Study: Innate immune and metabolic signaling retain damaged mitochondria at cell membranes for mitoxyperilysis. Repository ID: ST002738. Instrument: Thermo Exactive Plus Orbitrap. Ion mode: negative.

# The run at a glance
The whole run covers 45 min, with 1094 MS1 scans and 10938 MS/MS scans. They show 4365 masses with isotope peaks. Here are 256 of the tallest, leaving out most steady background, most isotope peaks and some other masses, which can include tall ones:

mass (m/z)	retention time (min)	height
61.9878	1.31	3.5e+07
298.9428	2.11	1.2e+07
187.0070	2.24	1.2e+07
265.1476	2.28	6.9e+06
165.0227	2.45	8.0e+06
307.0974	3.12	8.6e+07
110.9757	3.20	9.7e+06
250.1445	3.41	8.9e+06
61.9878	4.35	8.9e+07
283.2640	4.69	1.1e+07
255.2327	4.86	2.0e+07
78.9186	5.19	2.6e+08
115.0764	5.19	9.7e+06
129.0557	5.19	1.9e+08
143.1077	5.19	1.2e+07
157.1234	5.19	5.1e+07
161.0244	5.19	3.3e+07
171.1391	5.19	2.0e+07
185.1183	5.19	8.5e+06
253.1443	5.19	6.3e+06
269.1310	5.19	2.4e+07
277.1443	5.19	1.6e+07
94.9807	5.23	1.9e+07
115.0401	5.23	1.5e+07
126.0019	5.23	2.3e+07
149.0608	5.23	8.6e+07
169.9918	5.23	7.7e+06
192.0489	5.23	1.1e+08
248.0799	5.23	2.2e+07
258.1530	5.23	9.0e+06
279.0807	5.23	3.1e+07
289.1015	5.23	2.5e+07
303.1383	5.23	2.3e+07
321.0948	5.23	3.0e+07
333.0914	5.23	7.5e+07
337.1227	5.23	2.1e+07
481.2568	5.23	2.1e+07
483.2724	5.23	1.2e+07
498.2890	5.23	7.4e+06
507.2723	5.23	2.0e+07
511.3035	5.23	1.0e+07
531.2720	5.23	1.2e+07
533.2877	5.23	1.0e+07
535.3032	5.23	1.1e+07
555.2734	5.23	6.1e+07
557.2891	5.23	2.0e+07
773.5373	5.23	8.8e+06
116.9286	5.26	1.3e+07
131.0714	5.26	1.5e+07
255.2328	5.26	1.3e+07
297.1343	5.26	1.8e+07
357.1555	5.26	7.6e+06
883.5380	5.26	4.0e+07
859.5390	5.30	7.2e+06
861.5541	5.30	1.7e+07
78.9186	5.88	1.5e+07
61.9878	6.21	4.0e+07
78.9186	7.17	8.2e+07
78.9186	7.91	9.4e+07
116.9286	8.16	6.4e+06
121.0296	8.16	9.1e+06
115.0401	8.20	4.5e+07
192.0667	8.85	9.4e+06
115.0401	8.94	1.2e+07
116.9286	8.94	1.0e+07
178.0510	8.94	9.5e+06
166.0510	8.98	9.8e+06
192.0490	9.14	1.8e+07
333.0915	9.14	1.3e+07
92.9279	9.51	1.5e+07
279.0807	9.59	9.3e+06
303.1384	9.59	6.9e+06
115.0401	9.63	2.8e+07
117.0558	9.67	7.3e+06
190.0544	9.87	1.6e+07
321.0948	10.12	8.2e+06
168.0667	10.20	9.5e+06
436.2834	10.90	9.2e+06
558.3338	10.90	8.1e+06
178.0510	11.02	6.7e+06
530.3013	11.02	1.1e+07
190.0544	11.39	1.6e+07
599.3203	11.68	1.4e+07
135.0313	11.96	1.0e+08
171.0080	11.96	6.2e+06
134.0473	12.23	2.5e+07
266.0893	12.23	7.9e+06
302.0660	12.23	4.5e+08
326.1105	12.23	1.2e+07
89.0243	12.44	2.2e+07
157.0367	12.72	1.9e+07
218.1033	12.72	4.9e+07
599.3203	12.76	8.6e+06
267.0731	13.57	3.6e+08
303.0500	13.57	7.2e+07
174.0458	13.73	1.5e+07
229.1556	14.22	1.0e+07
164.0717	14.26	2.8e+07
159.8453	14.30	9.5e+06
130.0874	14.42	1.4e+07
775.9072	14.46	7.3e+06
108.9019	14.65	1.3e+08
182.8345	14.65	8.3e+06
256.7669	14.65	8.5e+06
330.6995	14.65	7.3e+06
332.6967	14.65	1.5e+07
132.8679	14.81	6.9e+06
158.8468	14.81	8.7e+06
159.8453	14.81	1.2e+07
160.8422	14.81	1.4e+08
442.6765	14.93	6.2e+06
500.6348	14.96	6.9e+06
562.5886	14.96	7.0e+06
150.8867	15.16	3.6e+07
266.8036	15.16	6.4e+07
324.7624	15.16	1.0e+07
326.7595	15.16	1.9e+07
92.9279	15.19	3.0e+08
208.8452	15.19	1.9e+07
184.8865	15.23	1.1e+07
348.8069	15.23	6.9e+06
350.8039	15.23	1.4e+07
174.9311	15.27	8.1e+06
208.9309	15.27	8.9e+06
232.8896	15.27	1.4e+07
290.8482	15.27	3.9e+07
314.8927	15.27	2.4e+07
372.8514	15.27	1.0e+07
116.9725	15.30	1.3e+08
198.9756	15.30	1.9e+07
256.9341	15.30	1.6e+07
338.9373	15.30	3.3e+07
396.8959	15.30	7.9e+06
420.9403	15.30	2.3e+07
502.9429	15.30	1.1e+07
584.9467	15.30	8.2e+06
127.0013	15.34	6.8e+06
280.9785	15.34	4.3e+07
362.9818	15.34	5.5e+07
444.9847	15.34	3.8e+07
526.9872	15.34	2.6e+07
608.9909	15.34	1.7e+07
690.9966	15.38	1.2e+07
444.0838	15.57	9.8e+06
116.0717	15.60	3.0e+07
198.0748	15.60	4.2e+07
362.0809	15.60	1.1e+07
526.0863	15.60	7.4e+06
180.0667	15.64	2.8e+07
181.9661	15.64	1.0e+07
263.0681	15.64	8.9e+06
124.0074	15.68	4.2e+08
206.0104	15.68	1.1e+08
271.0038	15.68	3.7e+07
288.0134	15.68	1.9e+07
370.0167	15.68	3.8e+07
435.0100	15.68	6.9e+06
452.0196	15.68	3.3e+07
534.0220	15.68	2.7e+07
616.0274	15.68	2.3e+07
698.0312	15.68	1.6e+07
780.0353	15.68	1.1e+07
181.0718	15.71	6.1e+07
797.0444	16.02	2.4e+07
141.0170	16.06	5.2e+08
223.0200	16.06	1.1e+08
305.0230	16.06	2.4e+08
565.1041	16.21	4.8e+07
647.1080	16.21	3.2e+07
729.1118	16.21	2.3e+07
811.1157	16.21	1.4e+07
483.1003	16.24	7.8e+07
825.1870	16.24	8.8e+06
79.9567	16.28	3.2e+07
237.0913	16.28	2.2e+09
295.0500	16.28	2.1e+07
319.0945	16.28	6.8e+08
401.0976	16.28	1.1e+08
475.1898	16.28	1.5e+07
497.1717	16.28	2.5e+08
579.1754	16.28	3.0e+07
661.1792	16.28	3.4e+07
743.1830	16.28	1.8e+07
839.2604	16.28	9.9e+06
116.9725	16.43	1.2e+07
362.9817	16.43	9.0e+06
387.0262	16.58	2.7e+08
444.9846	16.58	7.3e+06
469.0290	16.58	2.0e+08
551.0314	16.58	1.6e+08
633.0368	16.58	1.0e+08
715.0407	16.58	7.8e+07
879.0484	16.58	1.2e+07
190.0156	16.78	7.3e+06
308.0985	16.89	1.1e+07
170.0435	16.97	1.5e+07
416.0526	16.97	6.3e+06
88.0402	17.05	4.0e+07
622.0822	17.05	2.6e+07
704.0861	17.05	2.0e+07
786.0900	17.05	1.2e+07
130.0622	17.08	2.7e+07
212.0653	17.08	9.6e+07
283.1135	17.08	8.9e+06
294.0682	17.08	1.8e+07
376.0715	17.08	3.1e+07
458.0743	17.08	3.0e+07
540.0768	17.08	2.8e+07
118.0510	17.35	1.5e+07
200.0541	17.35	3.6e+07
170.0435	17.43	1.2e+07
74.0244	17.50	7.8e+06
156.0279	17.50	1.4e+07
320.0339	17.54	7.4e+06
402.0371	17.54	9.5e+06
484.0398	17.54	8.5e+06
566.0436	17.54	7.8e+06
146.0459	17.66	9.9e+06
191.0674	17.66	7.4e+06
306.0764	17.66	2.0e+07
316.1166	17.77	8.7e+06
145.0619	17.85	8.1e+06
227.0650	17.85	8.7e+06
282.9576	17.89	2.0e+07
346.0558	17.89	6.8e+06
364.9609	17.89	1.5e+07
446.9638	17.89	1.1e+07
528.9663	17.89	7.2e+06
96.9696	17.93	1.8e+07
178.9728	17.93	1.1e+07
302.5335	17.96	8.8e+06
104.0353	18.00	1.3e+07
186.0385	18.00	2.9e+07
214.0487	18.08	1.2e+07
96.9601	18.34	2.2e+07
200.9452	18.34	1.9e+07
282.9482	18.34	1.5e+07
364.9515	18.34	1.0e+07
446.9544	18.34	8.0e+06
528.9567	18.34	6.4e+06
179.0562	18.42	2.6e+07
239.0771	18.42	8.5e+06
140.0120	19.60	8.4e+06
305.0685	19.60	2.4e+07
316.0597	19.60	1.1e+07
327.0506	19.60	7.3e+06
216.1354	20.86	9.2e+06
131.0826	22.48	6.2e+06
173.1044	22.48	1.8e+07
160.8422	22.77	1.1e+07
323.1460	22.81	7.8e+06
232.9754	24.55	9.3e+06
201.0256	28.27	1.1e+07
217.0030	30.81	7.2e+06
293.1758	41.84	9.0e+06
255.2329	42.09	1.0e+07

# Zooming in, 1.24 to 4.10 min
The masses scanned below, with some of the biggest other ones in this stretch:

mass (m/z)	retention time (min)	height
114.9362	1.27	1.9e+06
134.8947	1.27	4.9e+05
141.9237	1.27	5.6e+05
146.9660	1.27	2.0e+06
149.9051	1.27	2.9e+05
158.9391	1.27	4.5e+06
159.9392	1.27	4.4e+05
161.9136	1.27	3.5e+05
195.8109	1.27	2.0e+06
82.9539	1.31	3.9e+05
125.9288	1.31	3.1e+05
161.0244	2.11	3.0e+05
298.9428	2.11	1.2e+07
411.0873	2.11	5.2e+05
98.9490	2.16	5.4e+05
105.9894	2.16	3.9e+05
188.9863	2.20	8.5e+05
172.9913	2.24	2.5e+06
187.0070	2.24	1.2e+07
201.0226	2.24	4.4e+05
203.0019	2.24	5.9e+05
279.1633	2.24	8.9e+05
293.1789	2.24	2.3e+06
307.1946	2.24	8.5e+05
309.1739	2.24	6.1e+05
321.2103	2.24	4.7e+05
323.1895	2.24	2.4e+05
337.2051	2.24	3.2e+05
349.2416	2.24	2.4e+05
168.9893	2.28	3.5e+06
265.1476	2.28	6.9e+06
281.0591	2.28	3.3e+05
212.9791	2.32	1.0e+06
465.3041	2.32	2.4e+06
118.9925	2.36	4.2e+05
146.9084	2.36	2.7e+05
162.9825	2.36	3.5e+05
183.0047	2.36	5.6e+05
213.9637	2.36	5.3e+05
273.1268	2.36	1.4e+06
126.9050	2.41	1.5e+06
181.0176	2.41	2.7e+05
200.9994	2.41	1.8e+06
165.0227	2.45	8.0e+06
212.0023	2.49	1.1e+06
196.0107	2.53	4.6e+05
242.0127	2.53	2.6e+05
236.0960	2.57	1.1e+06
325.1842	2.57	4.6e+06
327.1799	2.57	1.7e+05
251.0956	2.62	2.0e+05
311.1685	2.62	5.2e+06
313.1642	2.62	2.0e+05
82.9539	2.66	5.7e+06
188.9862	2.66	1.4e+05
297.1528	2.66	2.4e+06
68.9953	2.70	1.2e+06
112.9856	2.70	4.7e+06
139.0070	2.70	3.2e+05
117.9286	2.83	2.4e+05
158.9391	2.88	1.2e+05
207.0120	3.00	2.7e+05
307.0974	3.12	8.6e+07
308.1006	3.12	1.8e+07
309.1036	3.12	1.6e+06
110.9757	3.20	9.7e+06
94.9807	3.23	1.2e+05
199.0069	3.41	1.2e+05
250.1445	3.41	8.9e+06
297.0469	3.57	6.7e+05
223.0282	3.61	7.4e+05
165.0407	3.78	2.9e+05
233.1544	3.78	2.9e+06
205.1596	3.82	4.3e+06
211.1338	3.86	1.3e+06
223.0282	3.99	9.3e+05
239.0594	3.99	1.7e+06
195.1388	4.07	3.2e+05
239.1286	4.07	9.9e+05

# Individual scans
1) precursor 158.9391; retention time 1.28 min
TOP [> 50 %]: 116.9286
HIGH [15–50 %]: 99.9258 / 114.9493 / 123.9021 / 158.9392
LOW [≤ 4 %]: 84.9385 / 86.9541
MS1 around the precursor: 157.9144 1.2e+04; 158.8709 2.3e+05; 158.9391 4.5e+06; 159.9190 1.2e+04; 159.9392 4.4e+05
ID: Likely inorganic or metal-containing ion. Confidence 0.80.

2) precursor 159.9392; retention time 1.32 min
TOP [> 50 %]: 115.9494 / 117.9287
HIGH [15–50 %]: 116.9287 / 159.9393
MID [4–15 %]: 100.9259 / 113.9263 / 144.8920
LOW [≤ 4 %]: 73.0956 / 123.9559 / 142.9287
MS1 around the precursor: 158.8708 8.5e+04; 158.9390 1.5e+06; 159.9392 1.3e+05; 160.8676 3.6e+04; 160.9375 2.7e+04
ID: Likely inorganic or metal-containing ion. Confidence 0.65.

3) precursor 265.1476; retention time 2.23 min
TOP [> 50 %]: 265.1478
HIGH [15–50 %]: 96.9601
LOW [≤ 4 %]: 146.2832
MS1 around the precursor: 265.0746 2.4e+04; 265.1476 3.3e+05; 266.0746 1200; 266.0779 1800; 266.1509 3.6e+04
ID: [M-H]- of C12H26O4S; probably Dodecyl sulfate, CCCCCCCCCCCCOS(=O)(=O)O or a near isomer. A better scan would help confirm this. Confidence 0.74.
Fragment ions: 265.1478 precursor; 96.9601 HO4S-

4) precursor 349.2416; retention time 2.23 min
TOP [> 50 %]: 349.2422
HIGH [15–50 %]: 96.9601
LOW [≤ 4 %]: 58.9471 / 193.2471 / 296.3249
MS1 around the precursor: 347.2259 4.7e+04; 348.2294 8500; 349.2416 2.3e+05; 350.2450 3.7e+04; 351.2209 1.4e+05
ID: Tentatively Sulfuric acid, monooctadecyl ester, CCCCCCCCCCCCCCCCCCOS(=O)(=O)O or a related isomer (C18H38O4S, [M-H]-). Confidence 0.52.
Ranked candidates for C18H38O4S [M-H]-: Sulfuric acid, monooctadecyl ester, CCCCCCCCCCCCCCCCCCOS(=O)(=O)O, p=41%; not listed, p=59%
Fragment ions: 349.2422 precursor; 96.9601 HO4S-

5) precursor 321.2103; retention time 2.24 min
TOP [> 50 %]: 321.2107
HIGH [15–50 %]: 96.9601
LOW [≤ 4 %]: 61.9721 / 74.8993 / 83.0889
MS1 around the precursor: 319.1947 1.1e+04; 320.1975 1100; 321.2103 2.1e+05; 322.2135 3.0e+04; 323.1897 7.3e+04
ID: Likely formula C16H34O4S ([M-H]-, ion C16H33O4S-). Confidence 0.81.
Ranked candidates for C16H34O4S [M-H]-: Hexadecyl sulfate, CCCCCCCCCCCCCCCCOS(=O)(=O)O, p=29%; 2-hexyldecyl hydrogen sulfate, CCCCCCCCC(CCCCCC)COS(=O)(=O)O, p=8%; hexadecan-2-yl hydrogen sulfate, CCCCCCCCCCCCCCC(C)OS(=O)(=O)O, p=7%; 2-methylpentadecan-6-yl hydrogen sulfate, CCCCCCCCCC(CCCC(C)C)OS(=O)(=O)O, p=6%; 7-methylpentadecyl hydrogen sulfate, CCCCCCCCC(C)CCCCCCOS(=O)(=O)O, p=5%; not listed, p=45%
Fragment ions: 321.2107 precursor; 96.9601 HO4S-

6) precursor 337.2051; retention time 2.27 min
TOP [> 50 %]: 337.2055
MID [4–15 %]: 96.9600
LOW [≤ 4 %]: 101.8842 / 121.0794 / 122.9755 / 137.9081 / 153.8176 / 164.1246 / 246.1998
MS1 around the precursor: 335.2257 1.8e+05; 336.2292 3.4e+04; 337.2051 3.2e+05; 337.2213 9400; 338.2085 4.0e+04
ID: Formula candidates: C16H33O5S-, score 0.12.

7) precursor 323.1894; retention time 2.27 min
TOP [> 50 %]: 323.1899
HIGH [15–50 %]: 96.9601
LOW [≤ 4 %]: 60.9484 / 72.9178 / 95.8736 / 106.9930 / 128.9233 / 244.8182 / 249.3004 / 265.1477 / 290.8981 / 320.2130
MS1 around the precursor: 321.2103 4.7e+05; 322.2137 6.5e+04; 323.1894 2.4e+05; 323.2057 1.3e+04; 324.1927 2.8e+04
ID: Formula candidates: C15H31O5S-, score 0.20.

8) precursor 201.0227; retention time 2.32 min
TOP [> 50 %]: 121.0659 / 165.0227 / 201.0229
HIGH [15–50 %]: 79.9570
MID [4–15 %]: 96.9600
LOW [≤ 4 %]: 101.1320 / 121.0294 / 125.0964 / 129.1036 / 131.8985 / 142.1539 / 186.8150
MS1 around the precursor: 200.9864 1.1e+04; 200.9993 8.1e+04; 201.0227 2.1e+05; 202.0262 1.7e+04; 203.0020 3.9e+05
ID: Likely formula C8H10O4S ([M-H]-, ion C8H9O4S-). Confidence 1.00.
Ranked candidates for C8H10O4S [M-H]-: 3-ethylphenyl sulfate, CCc1cccc(OS(=O)(=O)O)c1, p=7%; 4-ethylphenyl hydrogen sulfate, CCc1ccc(OS(=O)(=O)O)cc1, p=7%; Cc1cc(C)cc(OS(=O)(=O)O)c1 (in silico), p=3%; not listed, p=83%
Fragment ions: 201.0229 precursor; 121.0659 C8H9O-; 96.9600 HO4S-

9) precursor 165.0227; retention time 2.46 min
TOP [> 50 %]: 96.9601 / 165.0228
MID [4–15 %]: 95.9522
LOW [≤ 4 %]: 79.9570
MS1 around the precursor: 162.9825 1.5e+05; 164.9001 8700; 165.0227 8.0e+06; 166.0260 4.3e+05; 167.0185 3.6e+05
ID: Likely formula C5H10O4S ([M-H]-, ion C5H9O4S-). Confidence 0.99. Class: Organic sulfuric acids and derivatives.
Ranked candidates for C5H10O4S [M-H]-: [(3-methylbut-2-en-1-yl)oxy]sulfonic acid, CC(C)=CCOS(=O)(=O)O, p=16%; pent-2-enyl hydrogen sulfate, CCC=CCOS(=O)(=O)O (in silico), p=3%; not listed, p=81%
Fragment ions: 165.0228 precursor; 96.9601 HO4S-

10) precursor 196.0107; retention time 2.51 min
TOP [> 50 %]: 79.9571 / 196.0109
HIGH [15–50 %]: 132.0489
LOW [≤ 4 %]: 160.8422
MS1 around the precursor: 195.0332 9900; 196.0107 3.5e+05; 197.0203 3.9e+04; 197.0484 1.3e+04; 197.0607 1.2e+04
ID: Likely formula C5H11NO3S2 ([M-H]-, ion C5H10NO3S2-). Confidence 0.76.
Fragment ions: 196.0109 precursor; 132.0489 C5H10NOS-

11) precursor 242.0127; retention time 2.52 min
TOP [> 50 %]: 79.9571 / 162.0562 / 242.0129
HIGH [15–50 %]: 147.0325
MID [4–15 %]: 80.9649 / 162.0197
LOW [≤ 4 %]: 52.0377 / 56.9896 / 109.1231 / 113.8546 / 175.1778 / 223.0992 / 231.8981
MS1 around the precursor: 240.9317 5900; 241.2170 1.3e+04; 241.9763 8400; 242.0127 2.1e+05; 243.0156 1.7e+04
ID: Likely formula C9H9NO5S ([M-H]-, ion C9H8NO5S-). Confidence 0.98.
Ranked candidates for C9H9NO5S [M-H]-: (6-methoxy-1H-indol-5-yl) hydrogen sulfate, COc1cc2[nH]ccc2cc1OS(=O)(=O)O, p=19%; Cn1ccc2cc(OS(=O)(=O)O)c(O)cc21 (in silico), p=7%; not listed, p=74%
Fragment ions: 242.0129 precursor; 162.0562 C9H8NO2-; 147.0325 C8H5NO2-•; 80.9649 HO3S-

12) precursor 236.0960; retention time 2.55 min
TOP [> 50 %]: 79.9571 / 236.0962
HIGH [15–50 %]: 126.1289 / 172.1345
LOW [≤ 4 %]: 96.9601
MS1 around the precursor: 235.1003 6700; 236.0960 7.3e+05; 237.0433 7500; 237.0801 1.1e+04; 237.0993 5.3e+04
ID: Likely formula C9H19NO4S ([M-H]-, ion C9H18NO4S-). Confidence 0.99.
Ranked candidates for C9H19NO4S [M-H]-: (dibutylamino)-oxomethanesulfonic acid, CCCCN(CCCC)C(=O)S(=O)(=O)O, p=11%; not listed, p=89%
Fragment ions: 236.0962 precursor; 172.1345 C9H18NO2-; 126.1289 C8H16N-

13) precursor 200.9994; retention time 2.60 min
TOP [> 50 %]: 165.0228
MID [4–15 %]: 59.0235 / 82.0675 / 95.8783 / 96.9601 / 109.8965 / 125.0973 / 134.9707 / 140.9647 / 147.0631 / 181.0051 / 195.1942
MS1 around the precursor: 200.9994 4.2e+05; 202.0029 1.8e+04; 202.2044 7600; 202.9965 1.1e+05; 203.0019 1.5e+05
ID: Comes out with scan 9, and together they fit one molecule, C5H10O4S, as [M-H]- there and [M+Cl]- here. That would make the ion C5H10ClO4S-.
Fragment ions: 165.0228 C5H9O4S-; 96.9601 HO4S-

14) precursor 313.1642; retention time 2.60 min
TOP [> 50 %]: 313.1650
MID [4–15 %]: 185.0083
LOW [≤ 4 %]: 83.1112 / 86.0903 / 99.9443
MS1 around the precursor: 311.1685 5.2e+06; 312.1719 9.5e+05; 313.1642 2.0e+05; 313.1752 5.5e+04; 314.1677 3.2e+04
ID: Ion formula probably C17H27O3S-. What was isolated is the M+2 isotope of that ion.

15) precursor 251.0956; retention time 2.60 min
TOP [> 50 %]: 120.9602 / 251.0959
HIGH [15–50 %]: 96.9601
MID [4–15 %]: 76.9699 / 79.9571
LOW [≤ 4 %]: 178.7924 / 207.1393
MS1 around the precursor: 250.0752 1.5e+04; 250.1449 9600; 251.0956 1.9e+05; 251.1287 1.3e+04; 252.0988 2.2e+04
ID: Likely formula C10H20O5S ([M-H]-, ion C10H19O5S-). Confidence 0.98.
Ranked candidates for C10H20O5S [M-H]-: 2-octoxy-2-oxoethanesulfonic acid, CCCCCCCCOC(=O)CS(=O)(=O)O, p=31%; 2-(6-methylheptoxy)-2-oxoethanesulfonic acid, CC(C)CCCCCOC(=O)CS(=O)(=O)O, p=6%; CCCCC(CC)COC(=O)CS(=O)(=O)O (in silico), p=5%; not listed, p=58%
Fragment ions: 251.0959 precursor; 120.9602 C2HO4S-; 96.9601 HO4S-; 76.9699 CHO2S-

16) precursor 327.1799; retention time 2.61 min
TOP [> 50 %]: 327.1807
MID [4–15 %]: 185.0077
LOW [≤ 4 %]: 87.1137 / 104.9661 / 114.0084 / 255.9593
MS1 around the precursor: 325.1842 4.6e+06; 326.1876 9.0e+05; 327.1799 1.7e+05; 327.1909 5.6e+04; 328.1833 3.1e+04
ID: Ion formula probably C18H29O3S-. What was isolated is the M+2 isotope of that ion.

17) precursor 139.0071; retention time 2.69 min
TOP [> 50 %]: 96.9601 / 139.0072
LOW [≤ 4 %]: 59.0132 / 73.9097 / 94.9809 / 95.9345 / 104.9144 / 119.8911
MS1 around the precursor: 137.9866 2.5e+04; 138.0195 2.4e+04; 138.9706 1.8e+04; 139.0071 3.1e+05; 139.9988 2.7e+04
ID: Likely formula C3H8O4S ([M-H]-, ion C3H7O4S-). Confidence 0.98.
Ranked candidates for C3H8O4S [M-H]-: propyl hydrogen sulfate, CCCOS(=O)(=O)O, p=12%; propan-2-yl hydrogen sulfate, CC(C)OS(=O)(=O)O, p=11%; not listed, p=77%
Fragment ions: 139.0072 precursor; 96.9601 HO4S-

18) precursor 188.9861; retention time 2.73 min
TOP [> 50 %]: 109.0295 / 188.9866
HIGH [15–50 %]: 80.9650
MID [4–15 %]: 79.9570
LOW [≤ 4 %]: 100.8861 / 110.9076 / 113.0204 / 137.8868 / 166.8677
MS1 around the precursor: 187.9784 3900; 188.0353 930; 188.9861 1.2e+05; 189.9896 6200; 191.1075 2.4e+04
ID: Likely formula C6H6O5S ([M-H]-, ion C6H5O5S-). Confidence 0.97.
Ranked candidates for C6H6O5S [M-H]-: Pyrocatechol sulfate, O=S(=O)(O)Oc1ccccc1O, p=17%; Quinol sulfate, O=S(=O)(O)Oc1ccc(O)cc1, p=5%; not listed, p=78%
Fragment ions: 188.9866 precursor; 109.0295 C6H5O2-; 80.9650 HO3S-

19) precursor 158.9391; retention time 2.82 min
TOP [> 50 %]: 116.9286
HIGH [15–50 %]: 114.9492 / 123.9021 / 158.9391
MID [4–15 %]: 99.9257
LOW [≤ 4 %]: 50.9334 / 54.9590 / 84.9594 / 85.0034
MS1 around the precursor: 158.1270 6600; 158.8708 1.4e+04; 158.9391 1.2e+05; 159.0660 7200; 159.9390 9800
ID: Likely inorganic or metal-containing ion. Confidence 0.80.

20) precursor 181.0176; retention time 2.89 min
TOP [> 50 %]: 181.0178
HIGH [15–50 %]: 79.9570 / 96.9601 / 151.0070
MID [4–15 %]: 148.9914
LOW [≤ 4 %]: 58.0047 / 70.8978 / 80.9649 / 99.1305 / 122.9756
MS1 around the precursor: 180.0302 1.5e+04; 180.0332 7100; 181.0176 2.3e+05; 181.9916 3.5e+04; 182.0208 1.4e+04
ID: Likely formula C5H10O5S ([M-H]-, ion C5H9O5S-). Confidence 0.99. Class: Organic sulfuric acids and derivatives.
Ranked candidates for C5H10O5S [M-H]-: CC1(COS(=O)(=O)O)COC1 (in silico), p=11%; (5-methyl-2,2-dioxo-1,3,2-dioxathian-5-yl)methanol, CC1(CO)COS(=O)(=O)OC1, p=7%; not listed, p=82%
Fragment ions: 181.0178 precursor; 151.0070 C4H7O4S-; 148.9914 C4H5O4S-; 122.9756 C2H3O4S-; 96.9601 HO4S-; 80.9649 HO3S-

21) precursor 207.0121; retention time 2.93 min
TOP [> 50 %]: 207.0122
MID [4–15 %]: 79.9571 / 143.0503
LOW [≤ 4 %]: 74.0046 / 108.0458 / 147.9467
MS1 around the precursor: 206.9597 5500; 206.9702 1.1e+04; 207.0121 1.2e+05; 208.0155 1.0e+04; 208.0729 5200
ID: Likely formula C10H8O3S ([M-H]-, ion C10H7O3S-). Confidence 0.97.
Ranked candidates for C10H8O3S [M-H]-: 1-naphthalenesulfonate, O=S(=O)(O)c1cccc2ccccc12, p=21%; 2-Naphthalenesulfonic acid, O=S(=O)(O)c1ccc2ccccc2c1, p=19%; not listed, p=60%
Fragment ions: 207.0122 precursor; 143.0503 C10H7O-

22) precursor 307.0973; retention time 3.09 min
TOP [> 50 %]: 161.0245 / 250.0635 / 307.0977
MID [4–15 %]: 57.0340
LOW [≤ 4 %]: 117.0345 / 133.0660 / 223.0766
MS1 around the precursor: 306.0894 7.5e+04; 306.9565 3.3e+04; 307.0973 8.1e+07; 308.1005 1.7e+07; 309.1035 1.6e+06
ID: Likely formula C19H16O4 ([M-H]-, ion C19H15O4-). Confidence 1.00.
Fragment ions: 307.0977 precursor; 250.0635 C16H10O3-•; 161.0245 C9H5O3-; 57.0340 C3H5O-

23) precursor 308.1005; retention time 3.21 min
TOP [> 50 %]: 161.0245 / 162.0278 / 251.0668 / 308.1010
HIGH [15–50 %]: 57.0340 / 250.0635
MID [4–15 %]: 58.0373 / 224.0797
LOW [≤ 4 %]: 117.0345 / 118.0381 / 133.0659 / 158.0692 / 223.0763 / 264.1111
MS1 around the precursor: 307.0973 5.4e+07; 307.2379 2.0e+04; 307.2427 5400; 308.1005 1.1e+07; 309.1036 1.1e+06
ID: Ion formula C19H15O4-; adduct and structure open. What was isolated is the M+1 isotope of that ion.

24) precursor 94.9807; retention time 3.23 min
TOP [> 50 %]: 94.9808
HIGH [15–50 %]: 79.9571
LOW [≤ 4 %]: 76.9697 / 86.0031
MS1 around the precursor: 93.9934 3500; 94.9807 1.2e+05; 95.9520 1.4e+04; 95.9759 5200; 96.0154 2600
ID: [M-H]- of CH4O3S; best candidate, uncertain: Methanesulfonic acid, CS(=O)(=O)O. Confidence 0.51.
Ranked candidates for CH4O3S [M-H]-: Methanesulfonic acid, CS(=O)(=O)O, p=51%; methanesulfinoperoxoic acid, CS(=O)OO, p=11%; C=S(=O)(O)O, p=3%; not listed, p=35%

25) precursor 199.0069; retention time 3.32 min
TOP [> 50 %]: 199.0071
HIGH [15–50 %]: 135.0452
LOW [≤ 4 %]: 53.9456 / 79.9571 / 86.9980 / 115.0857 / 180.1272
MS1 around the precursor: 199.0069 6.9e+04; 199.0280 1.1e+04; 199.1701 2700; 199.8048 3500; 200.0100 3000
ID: Likely formula C8H8O4S ([M-H]-, ion C8H7O4S-). Confidence 0.81.
Ranked candidates for C8H8O4S [M-H]-: 4-acetylbenzenesulfonic acid, CC(=O)c1ccc(S(=O)(=O)O)cc1, p=22%; 4-formyl-3-methylbenzenesulfonic acid, Cc1cc(S(=O)(=O)O)ccc1C=O, p=4%; not listed, p=74%
Fragment ions: 199.0071 precursor; 135.0452 C8H7O2-

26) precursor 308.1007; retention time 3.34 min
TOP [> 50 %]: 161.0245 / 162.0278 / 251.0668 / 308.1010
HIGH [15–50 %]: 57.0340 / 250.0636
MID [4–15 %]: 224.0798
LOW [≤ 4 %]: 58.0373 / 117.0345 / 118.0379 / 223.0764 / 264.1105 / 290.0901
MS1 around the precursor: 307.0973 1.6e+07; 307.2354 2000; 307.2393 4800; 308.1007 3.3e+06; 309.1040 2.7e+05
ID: Ion formula C19H15O4-; adduct and structure open. What was isolated is the M+1 isotope of that ion.

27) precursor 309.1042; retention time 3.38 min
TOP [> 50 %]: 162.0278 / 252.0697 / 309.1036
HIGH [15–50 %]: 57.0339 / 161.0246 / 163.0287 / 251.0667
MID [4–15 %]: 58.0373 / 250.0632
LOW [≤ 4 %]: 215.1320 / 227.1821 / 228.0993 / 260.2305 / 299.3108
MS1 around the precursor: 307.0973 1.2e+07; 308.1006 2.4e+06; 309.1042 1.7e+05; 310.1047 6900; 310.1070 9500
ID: Ion formula probably C19H15O4-. What was isolated is the M+2 isotope of that ion.

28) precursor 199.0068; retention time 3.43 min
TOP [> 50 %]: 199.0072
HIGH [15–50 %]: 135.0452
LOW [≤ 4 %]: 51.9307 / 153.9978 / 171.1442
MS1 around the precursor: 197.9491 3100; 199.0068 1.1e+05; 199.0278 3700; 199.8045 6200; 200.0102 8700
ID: Likely formula C8H8O4S ([M-H]-, ion C8H7O4S-). Confidence 0.79.
Ranked candidates for C8H8O4S [M-H]-: 4-acetylbenzenesulfonic acid, CC(=O)c1ccc(S(=O)(=O)O)cc1, p=22%; not listed, p=78%
Fragment ions: 199.0072 precursor; 135.0452 C8H7O2-

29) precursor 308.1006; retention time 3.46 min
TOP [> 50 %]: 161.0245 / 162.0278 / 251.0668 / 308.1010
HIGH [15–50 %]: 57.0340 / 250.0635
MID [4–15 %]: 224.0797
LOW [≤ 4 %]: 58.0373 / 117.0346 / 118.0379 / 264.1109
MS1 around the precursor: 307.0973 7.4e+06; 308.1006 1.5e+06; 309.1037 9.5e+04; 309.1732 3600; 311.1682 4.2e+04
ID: Ion formula C19H15O4-; adduct and structure open. What was isolated is the M+1 isotope of that ion.

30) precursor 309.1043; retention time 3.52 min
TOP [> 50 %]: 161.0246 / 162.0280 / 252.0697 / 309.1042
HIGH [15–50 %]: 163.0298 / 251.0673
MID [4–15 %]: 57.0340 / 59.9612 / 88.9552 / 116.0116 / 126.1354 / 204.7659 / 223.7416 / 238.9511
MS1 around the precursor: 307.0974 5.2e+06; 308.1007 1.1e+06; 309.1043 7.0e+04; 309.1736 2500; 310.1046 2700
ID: Ion formula probably C19H15O4-. What was isolated is the M+2 isotope of that ion.

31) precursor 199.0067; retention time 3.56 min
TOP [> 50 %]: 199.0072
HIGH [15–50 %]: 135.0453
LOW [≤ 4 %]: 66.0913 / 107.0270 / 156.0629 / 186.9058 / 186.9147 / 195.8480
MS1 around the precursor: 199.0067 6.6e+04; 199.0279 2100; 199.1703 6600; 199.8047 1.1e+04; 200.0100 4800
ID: Likely formula C8H8O4S ([M-H]-, ion C8H7O4S-). A better scan would help confirm this. Confidence 0.82.
Ranked candidates for C8H8O4S [M-H]-: 4-acetylbenzenesulfonic acid, CC(=O)c1ccc(S(=O)(=O)O)cc1, p=16%; O=S1(=O)CCc2ccc(O)cc2O1, p=3%; not listed, p=81%
Fragment ions: 199.0072 precursor; 135.0453 C8H7O2-

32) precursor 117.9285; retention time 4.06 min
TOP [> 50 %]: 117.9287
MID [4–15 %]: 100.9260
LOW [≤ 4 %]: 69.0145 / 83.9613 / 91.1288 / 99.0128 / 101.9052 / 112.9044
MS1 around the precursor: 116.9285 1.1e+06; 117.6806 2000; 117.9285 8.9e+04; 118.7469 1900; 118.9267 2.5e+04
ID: Likely inorganic or metal-containing ion. Confidence 0.65.

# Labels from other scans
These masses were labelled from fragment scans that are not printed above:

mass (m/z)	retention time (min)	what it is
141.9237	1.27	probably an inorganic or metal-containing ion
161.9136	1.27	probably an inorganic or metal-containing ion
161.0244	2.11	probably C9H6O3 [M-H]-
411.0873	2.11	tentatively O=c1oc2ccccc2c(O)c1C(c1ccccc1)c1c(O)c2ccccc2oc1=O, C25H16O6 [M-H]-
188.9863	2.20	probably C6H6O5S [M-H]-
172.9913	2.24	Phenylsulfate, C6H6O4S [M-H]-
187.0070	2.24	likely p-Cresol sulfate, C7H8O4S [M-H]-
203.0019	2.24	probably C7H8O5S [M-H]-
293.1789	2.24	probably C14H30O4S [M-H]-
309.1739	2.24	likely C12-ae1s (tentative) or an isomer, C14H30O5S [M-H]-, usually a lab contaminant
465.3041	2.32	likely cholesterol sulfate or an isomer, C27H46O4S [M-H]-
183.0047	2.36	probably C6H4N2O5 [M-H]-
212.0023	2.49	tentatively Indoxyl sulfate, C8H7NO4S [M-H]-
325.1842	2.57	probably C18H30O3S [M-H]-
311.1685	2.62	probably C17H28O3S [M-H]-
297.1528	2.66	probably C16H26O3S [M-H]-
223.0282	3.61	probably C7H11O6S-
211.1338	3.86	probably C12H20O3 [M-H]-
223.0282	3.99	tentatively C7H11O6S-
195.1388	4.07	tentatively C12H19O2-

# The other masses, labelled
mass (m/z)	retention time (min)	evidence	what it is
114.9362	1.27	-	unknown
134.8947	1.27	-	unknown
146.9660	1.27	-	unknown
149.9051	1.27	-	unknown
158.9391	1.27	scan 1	probably an inorganic or metal-containing ion
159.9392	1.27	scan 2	probably an inorganic or metal-containing ion
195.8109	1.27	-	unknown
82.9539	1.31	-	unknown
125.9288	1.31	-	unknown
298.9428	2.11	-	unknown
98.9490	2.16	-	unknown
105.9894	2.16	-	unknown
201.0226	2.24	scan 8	probably C8H10O4S [M-H]-
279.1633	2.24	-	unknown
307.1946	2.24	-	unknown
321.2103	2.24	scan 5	probably C16H34O4S [M-H]-
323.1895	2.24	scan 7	unknown
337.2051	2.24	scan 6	unknown
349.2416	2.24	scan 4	tentatively Sulfuric acid, monooctadecyl ester or an isomer, C18H38O4S [M-H]-, usually a lab contaminant
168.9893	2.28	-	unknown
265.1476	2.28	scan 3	likely Dodecyl sulfate or an isomer, C12H26O4S [M-H]-, usually a lab contaminant
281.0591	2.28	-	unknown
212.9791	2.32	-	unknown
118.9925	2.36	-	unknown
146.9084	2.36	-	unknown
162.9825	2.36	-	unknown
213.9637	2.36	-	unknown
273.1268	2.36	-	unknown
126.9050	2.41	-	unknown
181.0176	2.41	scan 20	probably C5H10O5S [M-H]-
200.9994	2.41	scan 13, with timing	probably [M+Cl]- of the molecule that gives 165.0227 (C5H10O4S)
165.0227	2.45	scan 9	probably C5H10O4S [M-H]-
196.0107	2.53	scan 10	probably C5H11NO3S2 [M-H]-
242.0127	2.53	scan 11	probably C9H9NO5S [M-H]-
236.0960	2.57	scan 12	probably C9H19NO4S [M-H]-
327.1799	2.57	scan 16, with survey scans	probably an isotope peak of 325.1842
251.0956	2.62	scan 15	probably C10H20O5S [M-H]-
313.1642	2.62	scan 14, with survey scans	probably an isotope peak of 311.1685
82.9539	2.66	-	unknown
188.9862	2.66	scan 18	probably C6H6O5S [M-H]-
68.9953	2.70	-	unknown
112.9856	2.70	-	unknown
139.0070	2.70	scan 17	probably C3H8O4S [M-H]-
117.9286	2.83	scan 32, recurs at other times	probably an inorganic or metal-containing ion (perhaps background, or a peak's tail)
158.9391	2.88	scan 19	probably an inorganic or metal-containing ion
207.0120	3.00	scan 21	probably C10H8O3S [M-H]-
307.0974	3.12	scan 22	probably C19H16O4 [M-H]-
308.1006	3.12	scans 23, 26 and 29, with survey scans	probably an isotope peak of 307.0974
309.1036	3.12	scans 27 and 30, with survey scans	probably an isotope peak of 307.0974
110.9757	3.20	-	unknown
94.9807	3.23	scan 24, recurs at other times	tentatively Methanesulfonic acid, CH4O3S [M-H]-, usually a lab contaminant (perhaps background, or a peak's tail)
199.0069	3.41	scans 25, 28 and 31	probably C8H8O4S [M-H]-
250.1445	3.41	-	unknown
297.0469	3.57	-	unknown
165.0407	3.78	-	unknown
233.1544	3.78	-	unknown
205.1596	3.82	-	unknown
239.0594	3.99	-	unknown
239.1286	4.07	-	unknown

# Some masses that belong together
- At 2.45 min, 2 masses probably come from one molecule, C5H10O4S: 165.0227 [M-H]- and 200.9994 [M+Cl]-.